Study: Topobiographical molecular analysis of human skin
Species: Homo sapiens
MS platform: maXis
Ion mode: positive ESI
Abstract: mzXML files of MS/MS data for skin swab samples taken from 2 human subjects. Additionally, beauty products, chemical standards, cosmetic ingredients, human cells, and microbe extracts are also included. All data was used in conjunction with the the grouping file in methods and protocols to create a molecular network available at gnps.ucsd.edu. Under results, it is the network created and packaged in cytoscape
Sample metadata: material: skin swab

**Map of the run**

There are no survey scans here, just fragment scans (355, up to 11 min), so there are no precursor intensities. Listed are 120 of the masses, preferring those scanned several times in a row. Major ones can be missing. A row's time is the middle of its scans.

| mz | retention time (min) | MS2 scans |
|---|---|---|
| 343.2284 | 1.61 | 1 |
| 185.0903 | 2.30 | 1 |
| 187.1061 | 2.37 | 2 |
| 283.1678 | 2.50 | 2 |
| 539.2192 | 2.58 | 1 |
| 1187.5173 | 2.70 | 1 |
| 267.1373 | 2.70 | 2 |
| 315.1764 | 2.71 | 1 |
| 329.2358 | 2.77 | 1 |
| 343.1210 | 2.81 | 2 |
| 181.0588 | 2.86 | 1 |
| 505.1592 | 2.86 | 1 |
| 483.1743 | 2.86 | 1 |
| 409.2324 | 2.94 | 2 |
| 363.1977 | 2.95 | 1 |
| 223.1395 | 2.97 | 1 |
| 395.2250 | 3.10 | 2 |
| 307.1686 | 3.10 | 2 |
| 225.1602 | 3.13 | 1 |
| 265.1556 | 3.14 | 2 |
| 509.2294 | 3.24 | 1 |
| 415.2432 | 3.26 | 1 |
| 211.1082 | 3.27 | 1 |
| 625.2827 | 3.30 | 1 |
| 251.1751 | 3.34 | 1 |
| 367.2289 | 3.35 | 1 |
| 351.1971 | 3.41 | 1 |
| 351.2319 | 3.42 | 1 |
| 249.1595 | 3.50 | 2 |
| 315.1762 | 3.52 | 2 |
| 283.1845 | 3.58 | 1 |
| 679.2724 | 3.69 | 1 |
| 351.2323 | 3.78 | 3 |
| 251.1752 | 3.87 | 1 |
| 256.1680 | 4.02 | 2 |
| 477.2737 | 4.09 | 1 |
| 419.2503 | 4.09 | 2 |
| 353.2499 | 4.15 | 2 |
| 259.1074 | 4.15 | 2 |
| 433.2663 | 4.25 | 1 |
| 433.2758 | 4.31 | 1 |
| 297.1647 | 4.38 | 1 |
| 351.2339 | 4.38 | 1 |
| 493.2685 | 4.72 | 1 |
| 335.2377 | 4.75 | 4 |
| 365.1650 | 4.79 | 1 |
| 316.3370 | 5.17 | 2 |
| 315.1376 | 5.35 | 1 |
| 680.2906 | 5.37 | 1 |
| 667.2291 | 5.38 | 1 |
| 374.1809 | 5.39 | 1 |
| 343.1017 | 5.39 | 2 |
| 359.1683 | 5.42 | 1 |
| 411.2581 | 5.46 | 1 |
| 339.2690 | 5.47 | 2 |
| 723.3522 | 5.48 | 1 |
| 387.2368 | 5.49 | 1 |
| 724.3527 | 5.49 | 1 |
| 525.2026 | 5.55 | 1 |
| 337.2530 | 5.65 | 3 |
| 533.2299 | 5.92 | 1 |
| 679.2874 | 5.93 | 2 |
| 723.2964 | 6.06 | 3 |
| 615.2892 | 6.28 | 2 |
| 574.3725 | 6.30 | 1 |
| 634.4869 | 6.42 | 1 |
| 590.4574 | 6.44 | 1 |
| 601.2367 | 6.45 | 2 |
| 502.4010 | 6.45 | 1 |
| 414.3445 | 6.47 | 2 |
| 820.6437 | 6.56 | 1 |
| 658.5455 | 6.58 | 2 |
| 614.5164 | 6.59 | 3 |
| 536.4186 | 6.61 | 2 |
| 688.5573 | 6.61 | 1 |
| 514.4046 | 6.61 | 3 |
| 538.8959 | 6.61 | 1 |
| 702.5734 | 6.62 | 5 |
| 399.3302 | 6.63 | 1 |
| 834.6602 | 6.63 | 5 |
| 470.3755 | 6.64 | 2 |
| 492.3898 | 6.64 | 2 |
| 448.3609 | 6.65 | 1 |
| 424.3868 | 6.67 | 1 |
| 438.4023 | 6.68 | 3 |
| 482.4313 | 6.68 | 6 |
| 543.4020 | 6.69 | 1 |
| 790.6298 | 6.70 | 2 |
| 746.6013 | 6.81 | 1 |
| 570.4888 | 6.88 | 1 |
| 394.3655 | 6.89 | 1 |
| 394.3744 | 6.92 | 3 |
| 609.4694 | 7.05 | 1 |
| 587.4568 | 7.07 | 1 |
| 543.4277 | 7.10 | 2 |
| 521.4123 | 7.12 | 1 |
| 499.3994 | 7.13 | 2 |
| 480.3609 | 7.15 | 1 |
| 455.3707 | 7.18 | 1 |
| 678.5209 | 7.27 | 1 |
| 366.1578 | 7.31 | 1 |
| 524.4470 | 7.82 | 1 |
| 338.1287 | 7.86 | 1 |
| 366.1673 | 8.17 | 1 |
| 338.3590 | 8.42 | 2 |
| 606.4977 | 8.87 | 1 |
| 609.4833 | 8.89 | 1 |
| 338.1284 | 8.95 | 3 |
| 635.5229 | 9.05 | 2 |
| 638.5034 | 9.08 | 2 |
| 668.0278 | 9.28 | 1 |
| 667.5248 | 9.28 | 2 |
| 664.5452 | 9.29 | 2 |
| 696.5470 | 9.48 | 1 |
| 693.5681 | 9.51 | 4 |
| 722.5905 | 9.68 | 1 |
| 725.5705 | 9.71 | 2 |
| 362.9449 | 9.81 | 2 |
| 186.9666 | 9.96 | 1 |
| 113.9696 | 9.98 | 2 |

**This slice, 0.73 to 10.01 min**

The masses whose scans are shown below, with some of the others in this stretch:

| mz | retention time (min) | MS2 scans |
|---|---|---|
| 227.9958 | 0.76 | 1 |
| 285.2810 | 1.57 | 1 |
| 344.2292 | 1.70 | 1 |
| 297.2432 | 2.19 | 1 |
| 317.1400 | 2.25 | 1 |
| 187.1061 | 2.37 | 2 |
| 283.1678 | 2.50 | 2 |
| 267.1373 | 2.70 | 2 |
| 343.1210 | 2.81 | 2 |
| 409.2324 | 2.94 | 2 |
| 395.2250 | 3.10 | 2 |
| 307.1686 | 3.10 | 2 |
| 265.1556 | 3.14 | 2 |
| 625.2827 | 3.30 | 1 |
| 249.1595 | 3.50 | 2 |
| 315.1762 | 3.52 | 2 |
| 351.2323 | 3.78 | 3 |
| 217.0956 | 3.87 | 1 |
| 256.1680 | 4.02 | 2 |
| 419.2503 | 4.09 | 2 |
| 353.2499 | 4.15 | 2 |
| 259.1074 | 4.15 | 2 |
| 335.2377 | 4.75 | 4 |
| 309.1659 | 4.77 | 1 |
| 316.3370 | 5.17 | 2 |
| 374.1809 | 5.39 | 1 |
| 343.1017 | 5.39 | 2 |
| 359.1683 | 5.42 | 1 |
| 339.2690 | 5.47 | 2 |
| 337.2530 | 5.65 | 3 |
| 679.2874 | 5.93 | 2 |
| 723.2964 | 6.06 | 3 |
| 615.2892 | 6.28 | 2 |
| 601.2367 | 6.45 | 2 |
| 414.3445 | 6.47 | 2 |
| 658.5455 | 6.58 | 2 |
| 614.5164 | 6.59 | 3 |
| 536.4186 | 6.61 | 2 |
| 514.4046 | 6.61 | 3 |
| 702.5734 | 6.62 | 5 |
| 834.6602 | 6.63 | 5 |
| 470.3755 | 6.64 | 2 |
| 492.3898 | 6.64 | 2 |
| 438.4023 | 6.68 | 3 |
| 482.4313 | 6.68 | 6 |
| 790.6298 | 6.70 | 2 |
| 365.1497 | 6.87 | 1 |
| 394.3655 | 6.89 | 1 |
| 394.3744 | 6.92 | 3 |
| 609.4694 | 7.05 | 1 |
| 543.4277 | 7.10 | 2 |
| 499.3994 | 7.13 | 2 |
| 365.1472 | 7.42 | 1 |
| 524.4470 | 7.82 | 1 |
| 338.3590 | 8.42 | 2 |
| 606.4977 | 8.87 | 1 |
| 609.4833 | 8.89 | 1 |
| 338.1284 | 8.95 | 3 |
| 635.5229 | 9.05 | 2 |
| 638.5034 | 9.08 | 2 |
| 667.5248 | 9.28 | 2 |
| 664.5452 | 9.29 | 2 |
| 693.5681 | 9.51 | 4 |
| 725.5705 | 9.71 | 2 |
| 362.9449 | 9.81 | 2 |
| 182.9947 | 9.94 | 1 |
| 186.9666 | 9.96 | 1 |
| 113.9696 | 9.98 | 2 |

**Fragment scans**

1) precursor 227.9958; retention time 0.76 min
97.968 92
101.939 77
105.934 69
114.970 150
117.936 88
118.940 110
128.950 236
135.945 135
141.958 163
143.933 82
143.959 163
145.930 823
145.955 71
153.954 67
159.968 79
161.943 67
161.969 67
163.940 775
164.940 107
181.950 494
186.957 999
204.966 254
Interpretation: Likely inorganic or metal-containing ion.

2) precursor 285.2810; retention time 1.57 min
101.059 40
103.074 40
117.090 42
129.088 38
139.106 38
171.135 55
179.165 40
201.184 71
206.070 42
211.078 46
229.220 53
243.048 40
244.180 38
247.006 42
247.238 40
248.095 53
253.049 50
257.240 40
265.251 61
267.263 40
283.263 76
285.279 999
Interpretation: Tentative composition C18H37O2+. This scan alone may not settle the call.

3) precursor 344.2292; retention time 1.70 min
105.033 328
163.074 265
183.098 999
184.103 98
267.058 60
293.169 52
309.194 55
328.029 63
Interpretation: Composition C14H34NO8+; not identified further. Much of the strong signal is not assigned to this ion.

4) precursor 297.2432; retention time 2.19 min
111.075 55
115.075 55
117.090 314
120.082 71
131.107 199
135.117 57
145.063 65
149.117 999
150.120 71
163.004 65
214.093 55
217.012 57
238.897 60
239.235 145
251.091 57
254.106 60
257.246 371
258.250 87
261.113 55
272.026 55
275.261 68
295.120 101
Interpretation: Tentative composition C18H33O3+.
Peak assignments: 115.075 C6H11O2+; 117.090 C6H13O2+; 131.107 C7H15O2+; 135.117 C10H15+; 149.117 C7H17O3+; 239.235 C16H31O+ (C2H2O2 lost)

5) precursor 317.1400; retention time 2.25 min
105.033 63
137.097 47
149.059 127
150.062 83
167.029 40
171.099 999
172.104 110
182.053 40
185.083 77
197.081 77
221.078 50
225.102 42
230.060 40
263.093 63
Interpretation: C18H21O5+; most likely C18H20O5 as [M+H]+. No structure assigned. This scan alone may not settle the call.
Peak assignments: 105.033 C7H5O+; 137.097 C9H13O+; 149.059 C9H9O2+; 171.099 C9H15O3+; 197.081 C10H13O4+; 221.078 C12H13O4+ (C6H8O lost); 263.093 C14H15O5+ (C4H6 lost)

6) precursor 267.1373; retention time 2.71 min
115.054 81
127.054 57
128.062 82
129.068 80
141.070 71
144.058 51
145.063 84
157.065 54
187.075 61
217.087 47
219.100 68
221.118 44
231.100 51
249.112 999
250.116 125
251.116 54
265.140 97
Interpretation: Likely metal adduct ion.

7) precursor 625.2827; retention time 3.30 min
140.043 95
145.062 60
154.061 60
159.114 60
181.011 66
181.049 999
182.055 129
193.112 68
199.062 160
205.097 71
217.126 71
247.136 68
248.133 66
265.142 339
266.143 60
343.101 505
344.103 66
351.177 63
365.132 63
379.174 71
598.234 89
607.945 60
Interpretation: Tentative composition C38H41O8+. This spectrum alone may not be enough to confirm it.
Peak assignments: 145.062 C10H9O+; 181.011 C8H5O5+; 181.049 C9H9O4+; 265.142 C15H21O4+; 351.177 C19H27O6+; 379.174 C20H27O7+

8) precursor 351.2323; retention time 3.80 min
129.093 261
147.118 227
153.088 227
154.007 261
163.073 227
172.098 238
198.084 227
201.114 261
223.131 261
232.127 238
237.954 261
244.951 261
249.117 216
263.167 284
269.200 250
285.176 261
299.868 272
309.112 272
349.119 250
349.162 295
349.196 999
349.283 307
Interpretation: Tentative composition C22H32NaO2+. Another ion of the same compound would help confirm this.

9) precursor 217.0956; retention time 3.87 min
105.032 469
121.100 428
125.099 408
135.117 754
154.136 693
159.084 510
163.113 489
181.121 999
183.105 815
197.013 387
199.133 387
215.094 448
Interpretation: Tentative composition C10H14N2NaO2+. Another ion of the same compound would help confirm this.

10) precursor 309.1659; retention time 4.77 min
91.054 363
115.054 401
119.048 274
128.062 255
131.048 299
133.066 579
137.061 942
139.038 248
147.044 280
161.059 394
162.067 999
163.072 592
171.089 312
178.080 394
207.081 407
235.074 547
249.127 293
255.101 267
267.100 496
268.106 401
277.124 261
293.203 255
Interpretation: Tentative composition C15H26NaO5+. This spectrum alone may not be enough to confirm it.

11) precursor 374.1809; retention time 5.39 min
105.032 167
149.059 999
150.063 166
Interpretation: C17H28NO8+; most likely C17H24O8 as [M+NH4]+. No structure assigned. Class: Benzene and substituted derivatives.
Peak assignments: 105.032 C7H5O+; 149.059 C9H9O2+
Candidates for C17H24O8 [M+NH4]+, with the chance of each: 0.46 O=C(O)COCCOCCOCCOCCOC(=O)c1ccccc1; 0.54 not listed

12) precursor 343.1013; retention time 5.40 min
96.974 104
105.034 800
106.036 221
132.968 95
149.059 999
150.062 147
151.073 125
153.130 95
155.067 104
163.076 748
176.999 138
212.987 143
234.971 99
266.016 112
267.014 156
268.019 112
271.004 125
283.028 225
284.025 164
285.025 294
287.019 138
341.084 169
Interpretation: Reads as calcium adduct ion (CaC18H23O2S+).

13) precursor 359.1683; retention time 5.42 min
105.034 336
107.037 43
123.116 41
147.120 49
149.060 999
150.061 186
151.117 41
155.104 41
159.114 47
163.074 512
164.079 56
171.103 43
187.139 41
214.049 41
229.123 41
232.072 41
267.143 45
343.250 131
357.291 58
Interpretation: Tentative composition C17H27O8+. Another ion of the same compound would help confirm this.
Peak assignments: 105.034 C7H5O+; 123.116 C9H15+; 149.060 C9H9O2+; 155.104 C9H15O2+; 163.074 C10H11O2+; 229.123 C15H17O2+; 267.143 C11H23O7+ (C6H4O lost)

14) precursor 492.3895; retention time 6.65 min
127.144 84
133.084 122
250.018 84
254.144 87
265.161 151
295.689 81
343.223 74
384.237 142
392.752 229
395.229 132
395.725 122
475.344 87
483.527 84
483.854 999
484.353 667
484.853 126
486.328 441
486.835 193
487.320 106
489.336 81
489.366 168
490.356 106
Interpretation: Tentative composition C26H54NO7+. Another ion of the same compound would help confirm this. Much of the strong signal is not assigned to this ion.

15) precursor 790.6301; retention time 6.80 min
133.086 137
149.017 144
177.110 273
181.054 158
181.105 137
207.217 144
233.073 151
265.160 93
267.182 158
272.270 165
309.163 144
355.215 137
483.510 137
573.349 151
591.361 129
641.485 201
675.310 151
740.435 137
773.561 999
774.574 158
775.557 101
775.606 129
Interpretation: Tentative composition C44H89NO8P+. This scan alone may not settle the call.

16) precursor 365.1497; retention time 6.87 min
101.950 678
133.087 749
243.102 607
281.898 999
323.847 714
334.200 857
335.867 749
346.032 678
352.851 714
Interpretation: Tentative composition C19H22N2NaO4+. Another ion of the same compound would help confirm this.

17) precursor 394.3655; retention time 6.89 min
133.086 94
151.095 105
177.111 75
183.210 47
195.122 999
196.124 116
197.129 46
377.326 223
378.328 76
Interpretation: Tentative composition C23H49NNaO2+. Another ion of the same compound would help confirm this.

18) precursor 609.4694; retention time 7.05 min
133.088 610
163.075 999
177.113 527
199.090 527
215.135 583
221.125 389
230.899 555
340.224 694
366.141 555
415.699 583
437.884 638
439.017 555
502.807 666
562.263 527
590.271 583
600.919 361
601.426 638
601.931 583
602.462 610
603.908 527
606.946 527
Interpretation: Tentative composition C34H66NaO7+. Another ion of the same compound would help confirm this.

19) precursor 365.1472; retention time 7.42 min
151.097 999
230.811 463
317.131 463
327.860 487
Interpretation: Tentative composition C19H22N2NaO4+. Another ion of the same compound would help confirm this.

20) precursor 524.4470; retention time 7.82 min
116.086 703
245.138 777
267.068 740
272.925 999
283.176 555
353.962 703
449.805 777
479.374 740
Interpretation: Tentative composition C28H62NO7+. This scan alone may not settle the call.

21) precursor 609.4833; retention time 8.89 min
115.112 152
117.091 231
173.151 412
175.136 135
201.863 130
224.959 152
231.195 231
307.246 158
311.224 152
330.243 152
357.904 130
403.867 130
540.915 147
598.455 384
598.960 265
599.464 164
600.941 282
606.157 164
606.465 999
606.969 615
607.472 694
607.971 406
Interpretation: Tentative composition C35H65N2O6+. Another ion of the same compound would help confirm this.

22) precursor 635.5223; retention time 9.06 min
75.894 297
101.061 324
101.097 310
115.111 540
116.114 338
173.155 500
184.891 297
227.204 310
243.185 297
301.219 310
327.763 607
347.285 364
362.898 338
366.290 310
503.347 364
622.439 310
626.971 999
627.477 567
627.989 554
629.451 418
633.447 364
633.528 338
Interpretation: Tentative composition C39H71O6+. This scan alone may not settle the call.

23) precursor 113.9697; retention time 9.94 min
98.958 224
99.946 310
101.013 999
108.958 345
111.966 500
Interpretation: Likely inorganic or metal-containing ion.

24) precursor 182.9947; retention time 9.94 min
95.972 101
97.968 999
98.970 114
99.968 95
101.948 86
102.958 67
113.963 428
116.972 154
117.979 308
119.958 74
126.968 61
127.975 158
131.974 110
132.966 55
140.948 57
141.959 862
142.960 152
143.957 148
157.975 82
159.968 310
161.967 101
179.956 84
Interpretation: Likely inorganic or metal-containing ion.

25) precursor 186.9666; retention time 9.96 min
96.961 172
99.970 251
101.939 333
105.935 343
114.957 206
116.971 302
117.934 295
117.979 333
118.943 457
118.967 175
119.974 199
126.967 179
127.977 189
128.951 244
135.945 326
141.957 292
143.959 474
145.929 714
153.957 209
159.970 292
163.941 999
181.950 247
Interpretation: Likely inorganic or metal-containing ion.

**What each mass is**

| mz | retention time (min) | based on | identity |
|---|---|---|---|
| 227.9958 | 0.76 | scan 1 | probably an inorganic or metal-containing ion |
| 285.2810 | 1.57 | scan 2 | tentatively C18H37O2+ |
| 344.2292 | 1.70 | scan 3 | probably C14H34NO8+ (the spectrum may be mixed) |
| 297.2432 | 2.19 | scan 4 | tentatively C18H33O3+ |
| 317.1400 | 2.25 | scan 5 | probably C18H20O5 [M+H]+ |
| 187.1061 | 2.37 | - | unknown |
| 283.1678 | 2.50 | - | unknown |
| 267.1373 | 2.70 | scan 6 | probably a metal adduct ion |
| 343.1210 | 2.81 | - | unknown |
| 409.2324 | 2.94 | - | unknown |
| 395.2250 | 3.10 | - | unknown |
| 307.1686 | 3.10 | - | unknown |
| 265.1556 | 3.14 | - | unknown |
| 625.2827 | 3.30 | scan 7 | tentatively C38H41O8+ |
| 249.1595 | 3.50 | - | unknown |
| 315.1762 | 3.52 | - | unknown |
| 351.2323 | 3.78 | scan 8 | tentatively C22H32NaO2+ |
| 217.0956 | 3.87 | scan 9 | tentatively C10H14N2NaO2+ |
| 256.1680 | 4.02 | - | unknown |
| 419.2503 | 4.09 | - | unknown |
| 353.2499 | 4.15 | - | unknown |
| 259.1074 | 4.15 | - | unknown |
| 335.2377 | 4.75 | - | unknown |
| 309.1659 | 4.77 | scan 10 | tentatively C15H26NaO5+ |
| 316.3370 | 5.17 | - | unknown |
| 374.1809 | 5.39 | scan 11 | probably C17H24O8 [M+NH4]+ |
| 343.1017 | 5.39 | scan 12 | probably a calcium adduct ion |
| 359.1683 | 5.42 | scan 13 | tentatively C17H27O8+ |
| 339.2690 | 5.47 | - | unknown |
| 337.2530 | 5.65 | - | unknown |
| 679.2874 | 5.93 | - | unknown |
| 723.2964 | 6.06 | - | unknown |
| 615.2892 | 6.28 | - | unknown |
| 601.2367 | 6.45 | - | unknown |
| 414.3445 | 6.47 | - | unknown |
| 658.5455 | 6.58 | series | probably a PEG-type polymer or detergent, in a series with steps of C2H4O |
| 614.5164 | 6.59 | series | probably a PEG-type polymer or detergent, in a series with steps of C2H4O |
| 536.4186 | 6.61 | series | probably a PEG-type polymer or detergent, in a series with steps of C2H4O |
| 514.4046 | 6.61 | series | probably a PEG-type polymer or detergent, in a series with steps of C2H4O |
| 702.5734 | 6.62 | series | probably a PEG-type polymer or detergent, in a series with steps of C2H4O |
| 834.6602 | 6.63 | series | probably a PEG-type polymer or detergent, in a series with steps of C2H4O |
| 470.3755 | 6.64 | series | probably a PEG-type polymer or detergent, in a series with steps of C2H4O |
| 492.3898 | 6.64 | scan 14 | tentatively C26H54NO7+ (the spectrum may be mixed), in a PEG-type series, so probably a contaminant |
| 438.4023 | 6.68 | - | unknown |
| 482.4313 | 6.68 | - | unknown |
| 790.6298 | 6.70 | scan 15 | tentatively C44H89NO8P+, in a PEG-type series, so probably a contaminant |
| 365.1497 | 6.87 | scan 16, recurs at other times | tentatively C19H22N2NaO4+ (perhaps background, or a peak's tail) |
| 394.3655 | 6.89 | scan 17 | tentatively C23H49NNaO2+ |
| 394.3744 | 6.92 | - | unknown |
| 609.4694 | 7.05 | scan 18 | tentatively C34H66NaO7+, in a PEG-type series, so probably a contaminant |
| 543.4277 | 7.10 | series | probably a PEG-type polymer or detergent, in a series with steps of C2H4O |
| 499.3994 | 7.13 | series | probably a PEG-type polymer or detergent, in a series with steps of C2H4O |
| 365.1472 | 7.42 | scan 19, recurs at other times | tentatively C19H22N2NaO4+ (perhaps background, or a peak's tail) |
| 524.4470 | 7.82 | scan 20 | tentatively C28H62NO7+ |
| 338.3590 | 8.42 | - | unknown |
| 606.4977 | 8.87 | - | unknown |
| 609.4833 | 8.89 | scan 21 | tentatively C35H65N2O6+ |
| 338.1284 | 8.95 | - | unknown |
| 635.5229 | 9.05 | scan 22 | tentatively C39H71O6+ |
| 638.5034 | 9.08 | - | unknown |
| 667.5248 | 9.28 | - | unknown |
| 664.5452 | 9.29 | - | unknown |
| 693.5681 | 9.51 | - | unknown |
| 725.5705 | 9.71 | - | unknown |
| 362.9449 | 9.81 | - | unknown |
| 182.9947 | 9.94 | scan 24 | probably an inorganic or metal-containing ion |
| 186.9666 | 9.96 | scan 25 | probably an inorganic or metal-containing ion |
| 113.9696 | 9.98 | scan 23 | probably an inorganic or metal-containing ion |